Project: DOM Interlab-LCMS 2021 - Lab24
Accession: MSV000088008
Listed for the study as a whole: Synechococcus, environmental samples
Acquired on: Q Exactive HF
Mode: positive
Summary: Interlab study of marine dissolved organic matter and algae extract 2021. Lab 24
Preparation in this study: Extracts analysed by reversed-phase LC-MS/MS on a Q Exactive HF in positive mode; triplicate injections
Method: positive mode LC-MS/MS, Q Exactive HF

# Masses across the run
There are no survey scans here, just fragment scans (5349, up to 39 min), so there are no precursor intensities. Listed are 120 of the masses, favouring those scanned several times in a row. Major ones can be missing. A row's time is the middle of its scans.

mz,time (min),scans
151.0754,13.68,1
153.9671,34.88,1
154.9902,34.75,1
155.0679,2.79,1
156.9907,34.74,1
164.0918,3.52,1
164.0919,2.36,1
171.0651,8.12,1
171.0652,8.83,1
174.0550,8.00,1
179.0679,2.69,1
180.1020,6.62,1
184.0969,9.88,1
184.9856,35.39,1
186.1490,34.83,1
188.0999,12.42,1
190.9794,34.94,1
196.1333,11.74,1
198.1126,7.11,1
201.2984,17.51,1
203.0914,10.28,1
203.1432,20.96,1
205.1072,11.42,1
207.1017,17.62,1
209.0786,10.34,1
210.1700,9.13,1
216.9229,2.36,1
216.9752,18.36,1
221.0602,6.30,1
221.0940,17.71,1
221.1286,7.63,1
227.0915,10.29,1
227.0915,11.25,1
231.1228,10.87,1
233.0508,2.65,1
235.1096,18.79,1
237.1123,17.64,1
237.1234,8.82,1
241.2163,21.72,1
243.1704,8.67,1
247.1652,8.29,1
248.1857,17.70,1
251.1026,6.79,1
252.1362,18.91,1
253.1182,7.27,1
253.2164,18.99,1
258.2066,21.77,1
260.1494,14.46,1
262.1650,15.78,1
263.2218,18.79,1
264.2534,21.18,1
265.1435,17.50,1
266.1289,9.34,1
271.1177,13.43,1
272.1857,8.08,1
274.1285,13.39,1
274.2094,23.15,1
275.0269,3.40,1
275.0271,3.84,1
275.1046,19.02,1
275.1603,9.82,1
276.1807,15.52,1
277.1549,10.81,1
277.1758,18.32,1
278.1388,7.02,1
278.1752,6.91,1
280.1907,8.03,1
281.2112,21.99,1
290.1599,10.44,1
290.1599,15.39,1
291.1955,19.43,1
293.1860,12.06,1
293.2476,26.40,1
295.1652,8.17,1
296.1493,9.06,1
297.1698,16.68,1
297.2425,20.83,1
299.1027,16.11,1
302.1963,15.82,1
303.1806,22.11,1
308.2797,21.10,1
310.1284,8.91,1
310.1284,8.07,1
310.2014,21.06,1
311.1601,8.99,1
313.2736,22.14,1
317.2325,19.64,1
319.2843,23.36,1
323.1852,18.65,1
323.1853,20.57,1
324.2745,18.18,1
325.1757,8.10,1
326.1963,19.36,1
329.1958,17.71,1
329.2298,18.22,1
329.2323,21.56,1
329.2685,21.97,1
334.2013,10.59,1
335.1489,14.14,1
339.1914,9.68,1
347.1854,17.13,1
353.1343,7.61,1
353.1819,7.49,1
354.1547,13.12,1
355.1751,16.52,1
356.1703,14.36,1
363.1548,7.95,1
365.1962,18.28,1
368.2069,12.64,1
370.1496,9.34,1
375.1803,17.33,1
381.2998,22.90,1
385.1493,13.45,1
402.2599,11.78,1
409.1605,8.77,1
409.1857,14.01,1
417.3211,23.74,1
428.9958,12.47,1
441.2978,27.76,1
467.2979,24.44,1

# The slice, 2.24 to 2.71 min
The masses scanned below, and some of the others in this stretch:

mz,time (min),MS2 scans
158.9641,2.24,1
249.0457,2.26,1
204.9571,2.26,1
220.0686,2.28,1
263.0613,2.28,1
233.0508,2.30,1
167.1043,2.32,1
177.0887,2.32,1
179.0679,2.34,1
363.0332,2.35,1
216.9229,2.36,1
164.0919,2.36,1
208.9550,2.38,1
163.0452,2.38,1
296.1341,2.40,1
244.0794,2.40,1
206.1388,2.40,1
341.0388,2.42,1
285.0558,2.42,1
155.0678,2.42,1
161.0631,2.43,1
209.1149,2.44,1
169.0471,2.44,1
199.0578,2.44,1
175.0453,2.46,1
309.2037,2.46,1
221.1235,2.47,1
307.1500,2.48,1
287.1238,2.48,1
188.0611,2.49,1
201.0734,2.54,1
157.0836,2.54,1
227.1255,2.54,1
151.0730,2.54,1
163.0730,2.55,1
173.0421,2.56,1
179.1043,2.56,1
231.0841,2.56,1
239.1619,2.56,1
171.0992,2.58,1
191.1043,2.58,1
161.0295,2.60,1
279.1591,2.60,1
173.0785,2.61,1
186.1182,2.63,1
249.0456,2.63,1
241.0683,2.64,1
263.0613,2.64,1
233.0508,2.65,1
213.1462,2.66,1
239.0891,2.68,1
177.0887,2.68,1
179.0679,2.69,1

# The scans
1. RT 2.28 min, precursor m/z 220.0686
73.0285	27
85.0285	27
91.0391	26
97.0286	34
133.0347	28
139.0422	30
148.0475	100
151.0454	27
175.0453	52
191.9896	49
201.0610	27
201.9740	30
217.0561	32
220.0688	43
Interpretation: Fragments with one fitting formula: 97.0286 C5H5O2+, 91.0391 C3H7O3+, 85.0285 C4H5O2+, 73.0285 C3H5O2+. No confident formula. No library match.

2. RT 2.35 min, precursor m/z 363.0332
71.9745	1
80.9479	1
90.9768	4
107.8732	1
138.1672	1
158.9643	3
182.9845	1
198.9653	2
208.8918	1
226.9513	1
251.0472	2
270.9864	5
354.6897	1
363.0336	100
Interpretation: Likely inorganic or metal-containing ion. Estimated probability 0.65.

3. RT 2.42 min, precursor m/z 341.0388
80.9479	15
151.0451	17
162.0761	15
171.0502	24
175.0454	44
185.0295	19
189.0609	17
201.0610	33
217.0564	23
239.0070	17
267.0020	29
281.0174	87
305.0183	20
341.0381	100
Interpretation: Neutral losses: 2 H2O to 305.0183, C2H4O2 to 281.0174. Fragments with one fitting formula: 162.0761 C6H12NO4+. No confident formula. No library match.

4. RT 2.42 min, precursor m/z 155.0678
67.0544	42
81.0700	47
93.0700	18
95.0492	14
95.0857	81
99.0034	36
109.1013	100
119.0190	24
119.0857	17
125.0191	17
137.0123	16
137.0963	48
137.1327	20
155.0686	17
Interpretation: Best ion formula, uncertain: C6H12NaO3+. Much of the strong signal is not assigned to this ion.

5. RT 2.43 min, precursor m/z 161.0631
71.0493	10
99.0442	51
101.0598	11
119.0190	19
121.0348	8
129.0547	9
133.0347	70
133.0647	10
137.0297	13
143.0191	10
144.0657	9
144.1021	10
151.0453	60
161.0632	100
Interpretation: Fragments with one fitting formula: 101.0598 C5H9O2+, 99.0442 C5H7O2+, 71.0493 C4H7O+. No confident formula. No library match.

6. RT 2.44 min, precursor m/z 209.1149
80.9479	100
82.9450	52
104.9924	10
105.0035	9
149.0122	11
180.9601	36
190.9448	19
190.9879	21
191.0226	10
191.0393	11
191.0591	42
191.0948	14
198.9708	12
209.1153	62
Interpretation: Best ion formula, uncertain: C10H18NaO3+. Another ion of the same compound would help confirm this.

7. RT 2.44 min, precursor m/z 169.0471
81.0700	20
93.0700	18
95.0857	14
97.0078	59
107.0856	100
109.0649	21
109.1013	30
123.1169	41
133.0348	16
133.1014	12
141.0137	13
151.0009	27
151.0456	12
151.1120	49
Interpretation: Best ion formula, uncertain: C6H10NaO4+. Much of the strong signal is not assigned to this ion.

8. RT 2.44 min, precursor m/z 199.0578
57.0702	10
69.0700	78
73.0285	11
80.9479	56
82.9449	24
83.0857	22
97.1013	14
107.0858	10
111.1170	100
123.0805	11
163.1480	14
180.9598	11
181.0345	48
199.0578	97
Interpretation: Best ion formula, uncertain: C7H12NaO5+.

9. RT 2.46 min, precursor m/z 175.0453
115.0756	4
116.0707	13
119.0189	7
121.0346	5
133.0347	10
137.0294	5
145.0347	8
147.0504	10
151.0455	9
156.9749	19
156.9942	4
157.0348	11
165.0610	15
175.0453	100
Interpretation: Neutral losses: H2O to 157.0348, CO to 147.0504, CH2O to 145.0347, C2H2O to 133.0347. No confident formula. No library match.

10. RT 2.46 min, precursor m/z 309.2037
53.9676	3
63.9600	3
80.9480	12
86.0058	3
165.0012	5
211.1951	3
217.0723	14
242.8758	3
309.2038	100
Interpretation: Composition C16H30NaO4+; not identified further. Another ion of the same compound would help confirm this.

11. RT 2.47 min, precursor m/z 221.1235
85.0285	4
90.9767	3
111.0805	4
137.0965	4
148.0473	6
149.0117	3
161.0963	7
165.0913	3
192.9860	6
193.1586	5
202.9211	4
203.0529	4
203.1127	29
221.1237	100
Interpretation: Neutral losses: H2O to 203.1127. No confident formula. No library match.

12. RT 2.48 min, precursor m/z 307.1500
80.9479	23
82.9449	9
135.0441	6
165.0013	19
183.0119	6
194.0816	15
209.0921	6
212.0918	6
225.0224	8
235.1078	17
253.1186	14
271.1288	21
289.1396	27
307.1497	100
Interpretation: Neutral losses: H2O to 289.1396, 2 H2O to 271.1288, 3 H2O to 253.1186. No confident formula. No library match.

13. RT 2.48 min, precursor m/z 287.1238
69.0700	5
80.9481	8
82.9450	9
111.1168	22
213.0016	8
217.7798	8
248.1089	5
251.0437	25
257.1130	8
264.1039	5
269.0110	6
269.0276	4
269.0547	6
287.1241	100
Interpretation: Neutral losses: CH2O to 257.1130. Fragments with one fitting formula: 111.1168 C8H15+, 69.0700 C5H9+. No confident formula. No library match.

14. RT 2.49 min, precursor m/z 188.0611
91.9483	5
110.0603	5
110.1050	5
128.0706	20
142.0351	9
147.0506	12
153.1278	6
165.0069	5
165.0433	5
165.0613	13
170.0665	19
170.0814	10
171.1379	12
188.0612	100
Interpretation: Fragments with one fitting formula: 128.0706 C6H10NO2+, 110.0603 C6H8NO+. No confident formula. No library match.

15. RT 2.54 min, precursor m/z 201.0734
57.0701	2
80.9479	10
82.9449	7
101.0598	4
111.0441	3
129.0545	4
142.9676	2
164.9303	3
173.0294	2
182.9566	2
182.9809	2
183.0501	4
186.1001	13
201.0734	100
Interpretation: Best ion formula, uncertain: C7H14NaO5+.

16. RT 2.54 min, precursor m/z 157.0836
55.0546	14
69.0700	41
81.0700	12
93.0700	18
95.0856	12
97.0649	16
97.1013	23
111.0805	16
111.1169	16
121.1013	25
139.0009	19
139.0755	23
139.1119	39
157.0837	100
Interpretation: Ion C6H14NaO3+, likely [M+Na]+ of C6H14O3; structure open.

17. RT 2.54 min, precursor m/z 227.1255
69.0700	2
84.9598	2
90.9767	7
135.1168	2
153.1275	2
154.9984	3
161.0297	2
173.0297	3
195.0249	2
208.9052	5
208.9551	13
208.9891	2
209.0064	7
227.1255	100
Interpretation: Composition C10H20NaO4+; not identified further. Another ion of the same compound would help confirm this.

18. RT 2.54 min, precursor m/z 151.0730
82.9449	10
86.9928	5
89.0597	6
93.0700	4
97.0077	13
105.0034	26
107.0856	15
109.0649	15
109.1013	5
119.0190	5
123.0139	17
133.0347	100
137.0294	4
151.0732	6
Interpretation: Fragments with one fitting formula: 109.0649 C7H9O+, 89.0597 C4H9O2+. No confident formula. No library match.

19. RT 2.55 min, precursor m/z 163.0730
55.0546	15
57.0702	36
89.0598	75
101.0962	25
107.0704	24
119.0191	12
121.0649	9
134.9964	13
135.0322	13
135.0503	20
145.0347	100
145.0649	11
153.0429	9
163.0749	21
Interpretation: Best ion formula, uncertain: C10H11O2+.

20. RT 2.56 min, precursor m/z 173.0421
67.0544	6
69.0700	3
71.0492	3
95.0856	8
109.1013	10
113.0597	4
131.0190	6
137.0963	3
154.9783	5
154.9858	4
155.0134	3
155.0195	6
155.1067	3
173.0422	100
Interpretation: Fragments with one fitting formula: 71.0492 C4H7O+. No confident formula. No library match.

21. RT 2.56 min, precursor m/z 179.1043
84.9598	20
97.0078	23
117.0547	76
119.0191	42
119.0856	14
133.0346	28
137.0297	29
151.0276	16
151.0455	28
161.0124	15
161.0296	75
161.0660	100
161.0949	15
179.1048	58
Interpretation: Composition C9H16NaO2+; not identified further. Another ion of the same compound would help confirm this. Much of the strong signal is not assigned to this ion.

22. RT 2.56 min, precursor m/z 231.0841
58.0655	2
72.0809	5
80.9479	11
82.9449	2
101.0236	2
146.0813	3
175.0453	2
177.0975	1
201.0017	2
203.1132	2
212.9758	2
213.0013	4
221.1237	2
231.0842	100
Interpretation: Fragments with one fitting formula: 72.0809 C4H10N+, 58.0655 C3H8N+. No confident formula. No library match.

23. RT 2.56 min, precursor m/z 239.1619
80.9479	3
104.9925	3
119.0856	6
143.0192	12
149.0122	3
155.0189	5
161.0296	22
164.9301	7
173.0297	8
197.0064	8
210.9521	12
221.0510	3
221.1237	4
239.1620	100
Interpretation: Best ion formula, uncertain: C12H24NaO3+. Another ion of the same compound would help confirm this.

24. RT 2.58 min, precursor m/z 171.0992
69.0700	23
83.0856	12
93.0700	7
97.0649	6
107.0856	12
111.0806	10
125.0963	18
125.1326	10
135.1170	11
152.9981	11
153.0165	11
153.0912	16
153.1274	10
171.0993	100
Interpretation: Fragments with one fitting formula: 97.0649 C6H9O+. No confident formula. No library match.

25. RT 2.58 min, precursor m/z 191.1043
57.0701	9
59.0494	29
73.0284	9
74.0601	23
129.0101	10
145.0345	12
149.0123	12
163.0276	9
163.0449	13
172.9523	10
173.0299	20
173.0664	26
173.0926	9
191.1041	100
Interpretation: Best ion formula, uncertain: C10H16NaO2+.

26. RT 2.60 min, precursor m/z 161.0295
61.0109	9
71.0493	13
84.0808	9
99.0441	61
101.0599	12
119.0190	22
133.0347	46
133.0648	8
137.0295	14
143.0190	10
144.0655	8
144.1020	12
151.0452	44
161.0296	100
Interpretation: Neutral losses: H2O to 143.0190, CO to 133.0347, C2H2O to 119.0190. No confident formula. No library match.

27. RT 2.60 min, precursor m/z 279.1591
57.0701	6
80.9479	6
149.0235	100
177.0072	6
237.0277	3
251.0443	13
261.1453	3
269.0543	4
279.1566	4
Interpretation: Ion C16H23O4+, likely [M+H]+ of C16H22O4; structure open. Estimated probability 0.83.
Ranked candidates for C16H22O4 [M+H]+:
  Dibutyl phthalate, CCCCOC(=O)c1ccccc1C(=O)OCCCC 0.13
  Diisobutyl phthalate, CC(C)COC(=O)c1ccccc1C(=O)OCC(C)C 0.10
  Octyl hydrogen phthalate, CCCCCCCCOC(=O)c1ccccc1C(=O)O 0.07
  none of these 0.70
Assigned peaks:
  279.1566 precursor
  149.0235 C8H5O3+
  57.0701 C4H9+

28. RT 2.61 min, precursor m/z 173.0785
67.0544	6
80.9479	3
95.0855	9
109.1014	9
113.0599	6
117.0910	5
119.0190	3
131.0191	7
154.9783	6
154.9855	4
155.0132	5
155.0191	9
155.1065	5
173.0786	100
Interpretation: Ion C6H14NaO4+, likely [M+Na]+ of C6H14O4; structure open.

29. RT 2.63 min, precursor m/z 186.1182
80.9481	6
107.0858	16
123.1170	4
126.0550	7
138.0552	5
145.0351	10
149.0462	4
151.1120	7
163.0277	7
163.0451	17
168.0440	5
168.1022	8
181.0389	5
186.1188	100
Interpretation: Best ion formula, uncertain: C8H18NaO3+. What was isolated is the M+1 isotope of that ion.

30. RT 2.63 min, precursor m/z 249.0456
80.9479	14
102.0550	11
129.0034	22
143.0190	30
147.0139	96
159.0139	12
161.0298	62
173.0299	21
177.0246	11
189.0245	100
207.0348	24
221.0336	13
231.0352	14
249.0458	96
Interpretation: Neutral losses: H2O to 231.0352, C2H2O to 207.0348, C2H4O2 to 189.0245. Ranked ion formulas (unconfirmed): C9H14ClN2O2S+ 0.15; C8H14N2O3PS+ 0.15. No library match.

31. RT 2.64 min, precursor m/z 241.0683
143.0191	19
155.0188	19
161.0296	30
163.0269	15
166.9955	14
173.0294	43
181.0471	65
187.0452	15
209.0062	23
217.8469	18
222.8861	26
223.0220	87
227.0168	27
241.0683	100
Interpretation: Composition C9H14NaO6+; not identified further.

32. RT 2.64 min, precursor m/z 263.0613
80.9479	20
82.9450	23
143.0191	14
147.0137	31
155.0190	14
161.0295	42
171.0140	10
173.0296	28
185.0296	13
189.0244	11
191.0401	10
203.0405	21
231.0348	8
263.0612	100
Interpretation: Neutral losses: CH4O to 231.0348, C2H4O2 to 203.0405. No confident formula. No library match.

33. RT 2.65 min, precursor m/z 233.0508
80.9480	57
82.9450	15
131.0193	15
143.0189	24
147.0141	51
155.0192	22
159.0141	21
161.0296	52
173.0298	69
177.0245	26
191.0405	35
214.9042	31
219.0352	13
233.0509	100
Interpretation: Neutral losses: C2H2O to 191.0405, C2H4O2 to 173.0298. No confident formula. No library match.

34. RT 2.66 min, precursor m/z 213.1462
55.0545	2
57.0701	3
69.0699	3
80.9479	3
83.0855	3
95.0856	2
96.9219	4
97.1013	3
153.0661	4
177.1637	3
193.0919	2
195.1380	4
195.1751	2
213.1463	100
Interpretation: Composition C10H22NaO3+; not identified further. Another ion of the same compound would help confirm this.

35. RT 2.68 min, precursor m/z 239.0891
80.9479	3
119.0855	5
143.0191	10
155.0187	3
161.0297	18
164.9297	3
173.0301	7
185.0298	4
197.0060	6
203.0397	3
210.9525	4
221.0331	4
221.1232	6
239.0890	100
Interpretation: Best ion formula, uncertain: C10H16NaO5+. Another ion of the same compound would help confirm this.

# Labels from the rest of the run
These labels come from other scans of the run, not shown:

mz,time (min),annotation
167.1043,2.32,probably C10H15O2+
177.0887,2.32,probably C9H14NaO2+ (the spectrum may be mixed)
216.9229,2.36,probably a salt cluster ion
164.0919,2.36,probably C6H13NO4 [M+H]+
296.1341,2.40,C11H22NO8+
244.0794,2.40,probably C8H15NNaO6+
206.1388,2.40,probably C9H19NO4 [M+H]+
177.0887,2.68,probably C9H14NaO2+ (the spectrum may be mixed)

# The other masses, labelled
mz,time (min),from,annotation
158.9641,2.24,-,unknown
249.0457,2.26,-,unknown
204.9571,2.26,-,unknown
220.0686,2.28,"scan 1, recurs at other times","unknown (perhaps background, or a peak's tail)"
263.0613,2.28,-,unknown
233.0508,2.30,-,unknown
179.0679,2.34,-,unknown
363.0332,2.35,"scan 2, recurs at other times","probably an inorganic or metal-containing ion (perhaps background, or a peak's tail)"
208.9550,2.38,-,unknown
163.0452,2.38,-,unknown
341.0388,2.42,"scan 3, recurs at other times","unknown (perhaps background, or a peak's tail)"
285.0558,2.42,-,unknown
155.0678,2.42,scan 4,tentatively C6H12NaO3+ (the spectrum may be mixed)
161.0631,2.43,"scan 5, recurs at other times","unknown (perhaps background, or a peak's tail)"
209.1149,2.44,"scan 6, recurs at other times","tentatively C10H18NaO3+ (perhaps background, or a peak's tail)"
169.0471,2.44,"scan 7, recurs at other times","tentatively C6H10NaO4+ (the spectrum may be mixed) (perhaps background, or a peak's tail)"
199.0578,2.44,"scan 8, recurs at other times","tentatively C7H12NaO5+ (perhaps background, or a peak's tail)"
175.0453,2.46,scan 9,unknown
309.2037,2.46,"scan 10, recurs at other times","probably C16H30NaO4+ (perhaps background, or a peak's tail)"
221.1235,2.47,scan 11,unknown
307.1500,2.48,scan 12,unknown
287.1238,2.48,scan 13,unknown
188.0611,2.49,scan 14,unknown
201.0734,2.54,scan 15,tentatively C7H14NaO5+
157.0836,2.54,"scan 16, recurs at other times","probably C6H14O3 [M+Na]+ (perhaps background, or a peak's tail)"
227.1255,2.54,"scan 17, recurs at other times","probably C10H20NaO4+ (perhaps background, or a peak's tail)"
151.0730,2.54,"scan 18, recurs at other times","unknown (perhaps background, or a peak's tail)"
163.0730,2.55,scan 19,tentatively C10H11O2+
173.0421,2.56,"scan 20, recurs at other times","unknown (perhaps background, or a peak's tail)"
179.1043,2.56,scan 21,probably C9H16NaO2+ (the spectrum may be mixed)
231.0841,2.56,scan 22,unknown
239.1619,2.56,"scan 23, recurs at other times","tentatively C12H24NaO3+ (perhaps background, or a peak's tail)"
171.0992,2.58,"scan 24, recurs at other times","unknown (perhaps background, or a peak's tail)"
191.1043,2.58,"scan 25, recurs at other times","tentatively C10H16NaO2+ (perhaps background, or a peak's tail)"
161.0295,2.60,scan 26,unknown
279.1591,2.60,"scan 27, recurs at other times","probably C16H22O4 [M+H]+ (perhaps background, or a peak's tail)"
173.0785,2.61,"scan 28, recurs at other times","probably C6H14O4 [M+Na]+ (perhaps background, or a peak's tail)"
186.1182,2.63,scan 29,perhaps an isotope peak of C8H18NaO3+
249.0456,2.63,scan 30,unknown
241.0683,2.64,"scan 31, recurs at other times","probably C9H14NaO6+ (perhaps background, or a peak's tail)"
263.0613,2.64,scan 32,unknown
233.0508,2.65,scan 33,unknown
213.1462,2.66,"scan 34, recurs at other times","probably C10H22NaO3+ (perhaps background, or a peak's tail)"
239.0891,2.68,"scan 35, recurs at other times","tentatively C10H16NaO5+ (perhaps background, or a peak's tail)"
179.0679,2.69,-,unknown